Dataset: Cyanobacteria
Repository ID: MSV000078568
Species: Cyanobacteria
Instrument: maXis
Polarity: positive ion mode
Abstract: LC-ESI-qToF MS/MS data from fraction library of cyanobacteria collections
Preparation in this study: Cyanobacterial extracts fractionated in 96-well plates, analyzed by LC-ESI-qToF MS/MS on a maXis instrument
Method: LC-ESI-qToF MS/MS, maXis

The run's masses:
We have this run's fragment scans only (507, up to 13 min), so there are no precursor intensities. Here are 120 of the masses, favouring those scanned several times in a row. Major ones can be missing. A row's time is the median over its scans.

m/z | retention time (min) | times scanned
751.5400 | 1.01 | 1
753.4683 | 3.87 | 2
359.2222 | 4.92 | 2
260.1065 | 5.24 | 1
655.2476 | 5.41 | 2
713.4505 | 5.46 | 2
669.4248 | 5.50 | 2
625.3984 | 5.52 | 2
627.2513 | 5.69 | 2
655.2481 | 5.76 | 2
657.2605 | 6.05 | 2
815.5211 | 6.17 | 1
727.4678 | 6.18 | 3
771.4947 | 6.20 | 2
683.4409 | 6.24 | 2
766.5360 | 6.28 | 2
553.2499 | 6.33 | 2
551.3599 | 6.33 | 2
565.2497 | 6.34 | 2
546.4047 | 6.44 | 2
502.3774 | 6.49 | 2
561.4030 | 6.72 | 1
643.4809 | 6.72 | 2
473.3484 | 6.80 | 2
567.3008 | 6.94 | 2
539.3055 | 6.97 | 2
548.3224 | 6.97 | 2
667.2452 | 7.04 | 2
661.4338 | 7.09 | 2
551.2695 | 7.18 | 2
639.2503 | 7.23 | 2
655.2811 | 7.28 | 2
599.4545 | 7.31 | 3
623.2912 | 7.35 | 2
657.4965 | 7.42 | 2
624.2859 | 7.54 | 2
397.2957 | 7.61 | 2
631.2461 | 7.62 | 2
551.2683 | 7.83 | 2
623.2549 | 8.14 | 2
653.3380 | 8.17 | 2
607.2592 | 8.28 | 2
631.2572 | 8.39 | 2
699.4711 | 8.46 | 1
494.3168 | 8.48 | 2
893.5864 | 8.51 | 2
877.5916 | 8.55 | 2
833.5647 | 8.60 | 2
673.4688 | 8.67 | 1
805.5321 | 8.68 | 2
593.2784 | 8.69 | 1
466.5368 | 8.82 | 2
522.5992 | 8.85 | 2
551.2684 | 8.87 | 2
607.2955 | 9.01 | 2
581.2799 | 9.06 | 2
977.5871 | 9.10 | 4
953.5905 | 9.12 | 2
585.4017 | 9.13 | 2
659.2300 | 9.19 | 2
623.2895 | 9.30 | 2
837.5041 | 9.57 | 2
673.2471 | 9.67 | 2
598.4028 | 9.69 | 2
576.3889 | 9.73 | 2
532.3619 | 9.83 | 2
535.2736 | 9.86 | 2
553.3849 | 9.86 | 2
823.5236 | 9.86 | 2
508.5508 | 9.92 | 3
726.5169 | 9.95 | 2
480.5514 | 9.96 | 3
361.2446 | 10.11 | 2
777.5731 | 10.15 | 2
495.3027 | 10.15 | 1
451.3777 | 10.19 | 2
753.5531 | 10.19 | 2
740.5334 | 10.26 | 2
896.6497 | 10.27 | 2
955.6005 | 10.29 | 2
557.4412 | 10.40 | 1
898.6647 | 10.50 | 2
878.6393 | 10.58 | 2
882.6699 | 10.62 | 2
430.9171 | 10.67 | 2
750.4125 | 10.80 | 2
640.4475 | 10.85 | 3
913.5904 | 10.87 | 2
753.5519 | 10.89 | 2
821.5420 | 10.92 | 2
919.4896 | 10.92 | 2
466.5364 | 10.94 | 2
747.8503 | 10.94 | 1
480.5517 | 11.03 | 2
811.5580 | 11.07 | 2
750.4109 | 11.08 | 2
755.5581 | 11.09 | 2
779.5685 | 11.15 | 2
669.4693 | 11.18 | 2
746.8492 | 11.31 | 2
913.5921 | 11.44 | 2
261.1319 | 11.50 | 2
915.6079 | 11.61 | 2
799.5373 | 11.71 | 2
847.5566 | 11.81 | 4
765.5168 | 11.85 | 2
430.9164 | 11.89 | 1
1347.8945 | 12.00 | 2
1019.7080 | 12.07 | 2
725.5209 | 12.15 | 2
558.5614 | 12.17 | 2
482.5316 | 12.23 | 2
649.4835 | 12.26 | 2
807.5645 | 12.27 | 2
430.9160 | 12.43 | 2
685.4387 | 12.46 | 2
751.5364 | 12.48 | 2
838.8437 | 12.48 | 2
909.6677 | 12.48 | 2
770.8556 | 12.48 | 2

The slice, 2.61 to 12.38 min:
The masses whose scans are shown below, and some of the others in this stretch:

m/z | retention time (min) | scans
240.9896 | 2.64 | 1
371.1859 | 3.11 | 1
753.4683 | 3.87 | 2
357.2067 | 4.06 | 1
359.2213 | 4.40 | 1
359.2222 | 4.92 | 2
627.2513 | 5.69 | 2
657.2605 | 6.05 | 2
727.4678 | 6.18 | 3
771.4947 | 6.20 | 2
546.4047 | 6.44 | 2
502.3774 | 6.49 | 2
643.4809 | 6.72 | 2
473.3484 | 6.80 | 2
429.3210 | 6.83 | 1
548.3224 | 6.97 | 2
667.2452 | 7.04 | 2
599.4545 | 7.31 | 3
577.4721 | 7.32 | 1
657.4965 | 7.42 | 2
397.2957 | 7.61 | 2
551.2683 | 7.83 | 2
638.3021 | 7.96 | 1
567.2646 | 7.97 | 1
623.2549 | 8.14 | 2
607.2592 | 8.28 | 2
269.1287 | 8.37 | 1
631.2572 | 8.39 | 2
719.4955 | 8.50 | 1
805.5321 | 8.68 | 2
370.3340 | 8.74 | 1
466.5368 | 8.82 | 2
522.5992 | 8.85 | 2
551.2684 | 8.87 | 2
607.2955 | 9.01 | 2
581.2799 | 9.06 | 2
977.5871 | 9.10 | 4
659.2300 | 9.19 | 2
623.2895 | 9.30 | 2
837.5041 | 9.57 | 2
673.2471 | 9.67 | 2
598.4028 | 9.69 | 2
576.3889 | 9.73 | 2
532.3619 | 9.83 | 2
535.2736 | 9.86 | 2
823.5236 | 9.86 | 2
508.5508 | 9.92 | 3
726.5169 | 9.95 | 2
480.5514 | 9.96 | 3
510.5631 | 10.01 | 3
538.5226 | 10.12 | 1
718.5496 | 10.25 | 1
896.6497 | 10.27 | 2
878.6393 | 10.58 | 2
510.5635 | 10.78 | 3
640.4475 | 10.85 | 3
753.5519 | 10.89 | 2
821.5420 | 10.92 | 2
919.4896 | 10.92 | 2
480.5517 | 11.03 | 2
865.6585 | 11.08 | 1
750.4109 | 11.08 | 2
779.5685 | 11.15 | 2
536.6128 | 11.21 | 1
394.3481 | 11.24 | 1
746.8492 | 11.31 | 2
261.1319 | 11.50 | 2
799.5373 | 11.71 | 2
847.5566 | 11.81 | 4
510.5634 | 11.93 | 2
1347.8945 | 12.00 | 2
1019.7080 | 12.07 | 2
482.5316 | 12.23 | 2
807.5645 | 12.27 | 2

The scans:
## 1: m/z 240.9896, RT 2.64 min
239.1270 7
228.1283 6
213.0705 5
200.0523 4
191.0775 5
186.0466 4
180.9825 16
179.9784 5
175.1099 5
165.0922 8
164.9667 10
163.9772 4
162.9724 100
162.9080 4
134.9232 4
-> Reads as inorganic or metal-containing ion. This scan alone may not settle the call.

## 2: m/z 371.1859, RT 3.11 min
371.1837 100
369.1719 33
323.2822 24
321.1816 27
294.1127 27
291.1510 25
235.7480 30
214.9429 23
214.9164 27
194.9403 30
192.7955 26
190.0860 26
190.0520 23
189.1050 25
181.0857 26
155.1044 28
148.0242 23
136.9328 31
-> Best ion formula, uncertain: C20H28NaO5+. This scan alone may not settle the call. Some main peaks are unassigned, so the spectrum may be mixed.

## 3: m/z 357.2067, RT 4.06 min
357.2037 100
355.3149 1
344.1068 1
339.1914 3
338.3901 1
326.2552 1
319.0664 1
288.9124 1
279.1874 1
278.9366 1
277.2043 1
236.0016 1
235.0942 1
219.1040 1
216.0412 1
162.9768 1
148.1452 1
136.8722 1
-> Best ion formula, uncertain: C20H30NaO4+. Another ion of the same compound would help confirm this.

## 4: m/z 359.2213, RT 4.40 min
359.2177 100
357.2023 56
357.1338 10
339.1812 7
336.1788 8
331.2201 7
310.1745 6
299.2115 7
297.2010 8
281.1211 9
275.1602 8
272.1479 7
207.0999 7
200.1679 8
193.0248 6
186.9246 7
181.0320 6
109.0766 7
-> Best ion formula, uncertain: C22H31O4+. Another ion of the same compound would help confirm this.

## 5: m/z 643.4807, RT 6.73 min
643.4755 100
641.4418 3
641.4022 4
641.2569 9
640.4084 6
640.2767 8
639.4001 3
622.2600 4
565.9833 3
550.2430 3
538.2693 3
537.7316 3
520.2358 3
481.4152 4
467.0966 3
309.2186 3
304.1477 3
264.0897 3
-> Best ion formula, uncertain: C34H68NaO9+. Another ion of the same compound would help confirm this.

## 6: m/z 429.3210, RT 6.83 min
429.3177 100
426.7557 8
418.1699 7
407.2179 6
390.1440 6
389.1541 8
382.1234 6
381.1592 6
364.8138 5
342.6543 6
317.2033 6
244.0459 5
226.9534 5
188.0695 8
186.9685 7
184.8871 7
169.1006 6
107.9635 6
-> Best ion formula, uncertain: C22H46NaO6+. Another ion of the same compound would help confirm this.

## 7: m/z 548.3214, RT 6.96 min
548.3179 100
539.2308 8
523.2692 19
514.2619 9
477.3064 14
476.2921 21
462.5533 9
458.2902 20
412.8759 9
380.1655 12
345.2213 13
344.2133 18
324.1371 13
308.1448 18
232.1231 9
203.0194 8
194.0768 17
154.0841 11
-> C28H47NNaO8+; most likely C28H47NO8 as [M+Na]+. No structure assigned. This scan alone may not settle the call.
Chance of each structure for C28H47NO8 [M+Na]+:
  Tumonoic Acid B, CCCCCCCC=C(C)C(O)C(C)C(=O)N1CCCC1C(=O)OC(C(=O)OC(C)C(=O)O)C(C)CC (0.40)
  none of these (0.60)
Assigned peaks:
  m/z 154.0841 C6H13NNaO2+
  m/z 194.0768 C8H13NNaO3+
  m/z 203.0194 C7H7O7+
  m/z 308.1448 C14H23NNaO5+
  m/z 380.1655 C17H27NNaO7+ loss of C11H20O
  m/z 548.3179 C28H47NNaO8+ precursor

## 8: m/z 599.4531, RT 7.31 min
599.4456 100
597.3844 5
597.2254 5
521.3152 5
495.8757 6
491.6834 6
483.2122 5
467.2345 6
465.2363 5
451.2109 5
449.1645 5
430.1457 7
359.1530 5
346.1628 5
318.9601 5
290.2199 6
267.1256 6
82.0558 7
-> Best ion formula, uncertain: C32H64NaO8+. Another ion of the same compound would help confirm this.

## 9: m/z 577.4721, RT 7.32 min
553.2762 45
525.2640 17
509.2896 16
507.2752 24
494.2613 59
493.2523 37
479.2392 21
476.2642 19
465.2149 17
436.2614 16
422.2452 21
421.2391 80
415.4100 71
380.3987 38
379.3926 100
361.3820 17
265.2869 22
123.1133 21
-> Likely CC(O)CCCCCCCCCCCCCCCCCCCCCC(O)CCOC1OC(CO)C(O)C(O)C1O or a close isomer (C32H64O8, [M+H]+). Some main peaks are unassigned, so the spectrum may be mixed.

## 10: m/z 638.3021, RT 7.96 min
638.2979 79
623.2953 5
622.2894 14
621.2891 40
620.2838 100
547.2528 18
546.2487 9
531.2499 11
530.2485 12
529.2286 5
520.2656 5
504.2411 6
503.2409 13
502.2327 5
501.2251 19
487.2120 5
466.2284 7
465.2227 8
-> Best ion formula, uncertain: C36H40N5O6+.
Assigned peaks:
  m/z 531.2499 C31H35N2O6+ loss of C5H5N3
  m/z 546.2487 C33H32N5O3+ loss of C3H8O3
  m/z 620.2838 C36H38N5O5+ loss of H2O
  m/z 638.2979 C36H40N5O6+ precursor

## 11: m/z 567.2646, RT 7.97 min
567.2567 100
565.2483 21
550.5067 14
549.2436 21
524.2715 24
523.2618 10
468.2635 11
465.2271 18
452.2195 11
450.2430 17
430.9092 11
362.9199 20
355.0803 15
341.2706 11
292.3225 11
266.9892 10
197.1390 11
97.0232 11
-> Best ion formula, uncertain: C33H35N4O5+. This scan alone may not settle the call.

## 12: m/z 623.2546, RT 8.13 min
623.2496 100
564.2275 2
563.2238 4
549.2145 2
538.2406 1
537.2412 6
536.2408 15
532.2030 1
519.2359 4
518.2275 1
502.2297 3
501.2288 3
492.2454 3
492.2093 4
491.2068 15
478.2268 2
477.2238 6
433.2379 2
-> Best ion formula, uncertain: C35H35N4O7+.
Chance of each structure for C35H34N4O7 [M+H]+:
  C=CC1=C(C)C2=NC1=CC1=NC(=CC3=NC4=C(C5=NC(=C2)C(C)C5CCC(=O)O)C(O)(C(=O)OC)OC(=O)C4=C3C)C(CC)=C1C (in silico) (0.12)
  none of these (0.88)
Assigned peaks:
  m/z 502.2297 C29H32N3O5+ loss of C6H3NO2
  m/z 532.2030 C29H30N3O7+ loss of C6H5N
  m/z 549.2145 C32H29N4O5+ loss of C3H6O2
  m/z 563.2238 C33H31N4O5+ loss of C2H4O2
  m/z 623.2496 C35H35N4O7+ precursor

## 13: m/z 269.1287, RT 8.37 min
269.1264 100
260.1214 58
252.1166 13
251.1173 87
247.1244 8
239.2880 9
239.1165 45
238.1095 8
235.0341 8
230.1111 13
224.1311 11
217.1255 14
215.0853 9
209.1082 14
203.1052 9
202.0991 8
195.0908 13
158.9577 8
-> Best ion formula, uncertain: C16H17N2O2+.
Assigned peaks:
  m/z 195.0908 C13H11N2+ loss of C3H6O2
  m/z 203.1052 C13H15O2+ loss of C3H2N2
  m/z 209.1082 C14H13N2+ loss of C2H4O2
  m/z 239.1165 C15H15N2O+ loss of CH2O
  m/z 251.1173 C16H15N2O+ loss of H2O
  m/z 269.1264 C16H17N2O2+ precursor

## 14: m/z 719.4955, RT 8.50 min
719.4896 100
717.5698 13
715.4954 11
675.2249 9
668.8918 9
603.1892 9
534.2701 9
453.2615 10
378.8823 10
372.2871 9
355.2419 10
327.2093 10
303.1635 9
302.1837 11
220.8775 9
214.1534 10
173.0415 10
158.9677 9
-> Best ion formula, uncertain: C36H72NaO12+. Another ion of the same compound would help confirm this.

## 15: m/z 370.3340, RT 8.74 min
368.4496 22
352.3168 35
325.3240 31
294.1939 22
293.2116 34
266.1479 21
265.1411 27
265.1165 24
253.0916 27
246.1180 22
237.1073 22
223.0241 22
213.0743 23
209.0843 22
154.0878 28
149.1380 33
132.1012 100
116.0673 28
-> Best ion formula, uncertain: C22H44NO3+. This scan alone may not settle the call. Some main peaks are unassigned, so the spectrum may be mixed.

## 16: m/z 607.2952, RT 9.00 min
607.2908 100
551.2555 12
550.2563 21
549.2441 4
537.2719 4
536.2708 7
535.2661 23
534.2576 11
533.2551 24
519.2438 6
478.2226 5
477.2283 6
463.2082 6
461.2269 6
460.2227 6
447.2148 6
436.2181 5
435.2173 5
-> Best ion formula, uncertain: C36H39N4O5+. Another ion of the same compound would help confirm this.
Assigned peaks:
  m/z 519.2438 C32H31N4O3+ loss of C4H8O2
  m/z 533.2551 C33H33N4O3+ loss of C3H6O2
  m/z 535.2661 C33H35N4O3+ loss of C3H4O2
  m/z 550.2563 C35H36NO5+ loss of CH3N3
  m/z 551.2555 C34H35N2O5+ loss of C2H4N2
  m/z 607.2908 C36H39N4O5+ precursor

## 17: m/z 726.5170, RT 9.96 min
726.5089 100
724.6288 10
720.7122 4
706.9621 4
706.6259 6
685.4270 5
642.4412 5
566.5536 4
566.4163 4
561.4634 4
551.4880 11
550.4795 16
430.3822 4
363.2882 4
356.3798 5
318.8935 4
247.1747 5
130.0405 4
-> Best ion formula, uncertain: C38H73NNaO10+. Another ion of the same compound would help confirm this.

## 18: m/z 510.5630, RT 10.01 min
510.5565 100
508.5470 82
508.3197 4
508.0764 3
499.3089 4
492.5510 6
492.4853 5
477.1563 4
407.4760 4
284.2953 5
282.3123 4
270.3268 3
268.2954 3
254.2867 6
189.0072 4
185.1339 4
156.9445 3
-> Best ion formula, uncertain: C34H72NO+. This scan alone may not settle the call.

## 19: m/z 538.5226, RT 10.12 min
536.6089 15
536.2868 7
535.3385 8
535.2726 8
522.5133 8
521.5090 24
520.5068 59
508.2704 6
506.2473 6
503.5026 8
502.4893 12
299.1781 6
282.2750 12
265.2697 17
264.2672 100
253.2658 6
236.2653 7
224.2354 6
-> C34H68NO3+; most likely C34H67NO3 as [M+H]+. No structure assigned. Class: Sphingolipids.
Assigned peaks:
  m/z 224.2354 C15H30N+
  m/z 264.2672 C18H34N+
  m/z 520.5068 C34H66NO2+ loss of H2O

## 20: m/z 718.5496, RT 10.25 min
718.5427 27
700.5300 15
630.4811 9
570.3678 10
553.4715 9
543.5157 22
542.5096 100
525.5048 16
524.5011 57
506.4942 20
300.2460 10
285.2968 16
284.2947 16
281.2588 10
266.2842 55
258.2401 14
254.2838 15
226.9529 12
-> [M+H]+ of C39H75NO10; a weak lead is CCCCCCCCCCCCCCCC(O)C(COC1OC(C(=O)O)C(O)C(O)C1O)NC(=O)C(O)CCCCCCCCCCCCC or something close to it. Class: Sphingolipids.
Assigned peaks:
  m/z 254.2838 C17H36N+
  m/z 258.2401 C15H32NO2+
  m/z 266.2842 C18H36N+
  m/z 284.2947 C18H38NO+
  m/z 506.4942 C33H64NO2+
  m/z 524.5011 C33H66NO3+ loss of C6H10O7
  m/z 542.5096 C33H68NO4+ loss of C6H8O6
  m/z 700.5300 C39H74NO9+ loss of H2O
  m/z 718.5427 C39H76NO10+ precursor

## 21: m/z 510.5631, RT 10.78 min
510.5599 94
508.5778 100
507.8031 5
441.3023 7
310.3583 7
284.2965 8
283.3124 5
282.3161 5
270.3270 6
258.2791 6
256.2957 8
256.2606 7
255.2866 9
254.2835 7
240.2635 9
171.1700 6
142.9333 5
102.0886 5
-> Best ion formula, uncertain: C34H72NO+. This scan alone may not settle the call.

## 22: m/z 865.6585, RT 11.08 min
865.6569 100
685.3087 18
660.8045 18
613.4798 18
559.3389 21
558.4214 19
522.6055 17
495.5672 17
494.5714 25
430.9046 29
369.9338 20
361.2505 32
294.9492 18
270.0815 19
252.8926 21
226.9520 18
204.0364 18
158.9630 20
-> Best ion formula, uncertain: C54H89O8+. Another ion of the same compound would help confirm this.

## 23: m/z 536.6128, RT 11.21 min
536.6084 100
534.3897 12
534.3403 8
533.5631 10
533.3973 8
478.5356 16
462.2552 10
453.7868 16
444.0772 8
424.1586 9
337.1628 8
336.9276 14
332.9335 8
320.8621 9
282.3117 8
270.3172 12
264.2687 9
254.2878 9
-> Best ion formula, uncertain: C37H78N+.

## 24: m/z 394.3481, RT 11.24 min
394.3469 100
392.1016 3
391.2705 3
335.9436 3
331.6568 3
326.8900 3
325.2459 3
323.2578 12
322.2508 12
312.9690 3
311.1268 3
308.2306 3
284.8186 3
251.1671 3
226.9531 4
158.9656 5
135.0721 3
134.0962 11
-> Tentatively DODPA, CC(C)(C)CC(C)(C)c1ccc(Nc2ccc(C(C)(C)CC(C)(C)C)cc2)cc1 (C28H43N, [M+H]+).

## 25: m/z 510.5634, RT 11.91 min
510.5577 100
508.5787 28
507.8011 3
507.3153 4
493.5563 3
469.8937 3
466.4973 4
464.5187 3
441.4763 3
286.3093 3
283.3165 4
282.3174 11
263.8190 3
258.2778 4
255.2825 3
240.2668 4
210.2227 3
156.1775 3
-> Composition C34H72NO+; not identified further. This scan alone may not settle the call.

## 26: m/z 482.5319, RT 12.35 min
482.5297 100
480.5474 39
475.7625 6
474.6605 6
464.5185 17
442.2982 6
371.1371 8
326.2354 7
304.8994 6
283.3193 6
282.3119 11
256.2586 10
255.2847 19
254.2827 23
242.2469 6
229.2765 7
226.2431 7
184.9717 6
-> Composition C32H68NO+; not identified further. This scan alone may not settle the call.

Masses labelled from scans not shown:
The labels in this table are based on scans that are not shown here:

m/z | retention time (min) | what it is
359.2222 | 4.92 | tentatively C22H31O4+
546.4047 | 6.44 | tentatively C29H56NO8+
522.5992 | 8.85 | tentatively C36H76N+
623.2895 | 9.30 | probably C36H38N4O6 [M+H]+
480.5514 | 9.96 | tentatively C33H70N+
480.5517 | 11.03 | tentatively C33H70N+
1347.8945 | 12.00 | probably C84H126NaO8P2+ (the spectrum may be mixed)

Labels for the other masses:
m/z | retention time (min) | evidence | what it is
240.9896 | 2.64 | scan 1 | probably an inorganic or metal-containing ion
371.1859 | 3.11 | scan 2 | tentatively C20H28NaO5+ (the spectrum may be mixed)
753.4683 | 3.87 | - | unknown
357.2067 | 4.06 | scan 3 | tentatively C20H30NaO4+
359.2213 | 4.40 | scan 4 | tentatively C22H31O4+
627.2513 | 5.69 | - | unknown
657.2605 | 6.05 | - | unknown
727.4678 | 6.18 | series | probably an ethoxylated polymer, in a series with steps of C2H4O
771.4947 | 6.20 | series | probably an ethoxylated polymer, in a series with steps of C2H4O
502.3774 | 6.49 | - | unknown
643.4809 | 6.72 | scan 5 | tentatively C34H68NaO9+
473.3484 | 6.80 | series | probably an ethoxylated polymer, in a series with steps of C2H4O
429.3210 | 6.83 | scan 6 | tentatively C22H46NaO6+, in a PEG-type series, so probably a contaminant
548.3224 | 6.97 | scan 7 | probably C28H47NO8 [M+Na]+
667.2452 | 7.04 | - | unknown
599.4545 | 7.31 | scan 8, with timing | probably [M+Na]+ of the molecule that gives 577.4721 (C32H64O8)
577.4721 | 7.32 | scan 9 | likely CC(O)CCCCCCCCCCCCCCCCCCCCCC(O)CCOC1OC(CO)C(O)C(O)C1O or an isomer, C32H64O8 [M+H]+ (the spectrum may be mixed)
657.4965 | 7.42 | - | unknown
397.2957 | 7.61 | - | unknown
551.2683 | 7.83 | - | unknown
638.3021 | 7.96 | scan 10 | tentatively C36H40N5O6+
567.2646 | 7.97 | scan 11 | tentatively C33H35N4O5+
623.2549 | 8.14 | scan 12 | tentatively C35H35N4O7+
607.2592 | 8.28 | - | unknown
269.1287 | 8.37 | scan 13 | tentatively C16H17N2O2+
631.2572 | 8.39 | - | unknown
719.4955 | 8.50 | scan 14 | tentatively C36H72NaO12+
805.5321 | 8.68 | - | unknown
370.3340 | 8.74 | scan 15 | tentatively C22H44NO3+ (the spectrum may be mixed)
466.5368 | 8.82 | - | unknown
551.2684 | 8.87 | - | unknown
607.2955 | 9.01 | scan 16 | tentatively C36H39N4O5+
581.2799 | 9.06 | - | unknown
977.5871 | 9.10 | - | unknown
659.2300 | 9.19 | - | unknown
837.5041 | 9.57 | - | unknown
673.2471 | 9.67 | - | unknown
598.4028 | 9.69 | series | probably an ethoxylated polymer, in a series with steps of C2H4O
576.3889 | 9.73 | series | probably an ethoxylated polymer, in a series with steps of C2H4O
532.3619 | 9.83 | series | probably an ethoxylated polymer, in a series with steps of C2H4O
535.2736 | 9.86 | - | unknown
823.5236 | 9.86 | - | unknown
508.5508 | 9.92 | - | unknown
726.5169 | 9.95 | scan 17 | tentatively C38H73NNaO10+
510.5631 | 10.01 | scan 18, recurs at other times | tentatively C34H72NO+ (perhaps background, or a peak's tail)
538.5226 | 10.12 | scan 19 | probably C34H67NO3 [M+H]+
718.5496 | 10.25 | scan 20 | tentatively CCCCCCCCCCCCCCCC(O)C(COC1OC(C(=O)O)C(O)C(O)C1O)NC(=O)C(O)CCCCCCCCCCCCC or an isomer, C39H75NO10 [M+H]+
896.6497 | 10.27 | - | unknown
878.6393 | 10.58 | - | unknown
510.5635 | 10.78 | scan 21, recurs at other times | tentatively C34H72NO+ (perhaps background, or a peak's tail)
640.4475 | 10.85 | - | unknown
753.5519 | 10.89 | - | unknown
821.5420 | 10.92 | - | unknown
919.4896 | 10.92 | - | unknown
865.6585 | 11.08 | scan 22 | tentatively C54H89O8+
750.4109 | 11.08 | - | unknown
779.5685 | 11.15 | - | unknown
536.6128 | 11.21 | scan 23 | tentatively C37H78N+
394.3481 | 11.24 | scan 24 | tentatively DODPA, C28H43N [M+H]+, usually a lab contaminant
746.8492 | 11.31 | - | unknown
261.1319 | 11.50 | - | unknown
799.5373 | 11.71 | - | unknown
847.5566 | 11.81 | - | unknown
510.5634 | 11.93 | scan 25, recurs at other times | probably C34H72NO+ (perhaps background, or a peak's tail)
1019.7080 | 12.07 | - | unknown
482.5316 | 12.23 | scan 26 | probably C32H68NO+
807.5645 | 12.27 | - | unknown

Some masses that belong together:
- At 7.32 min, 2 masses probably come from one molecule, likely CC(O)CCCCCCCCCCCCCCCCCCCCCC(O)CCOC1OC(CO)C(O)C(O)C1O or an isomer (C32H64O8): 577.4721 [M+H]+ and 599.4545 [M+Na]+.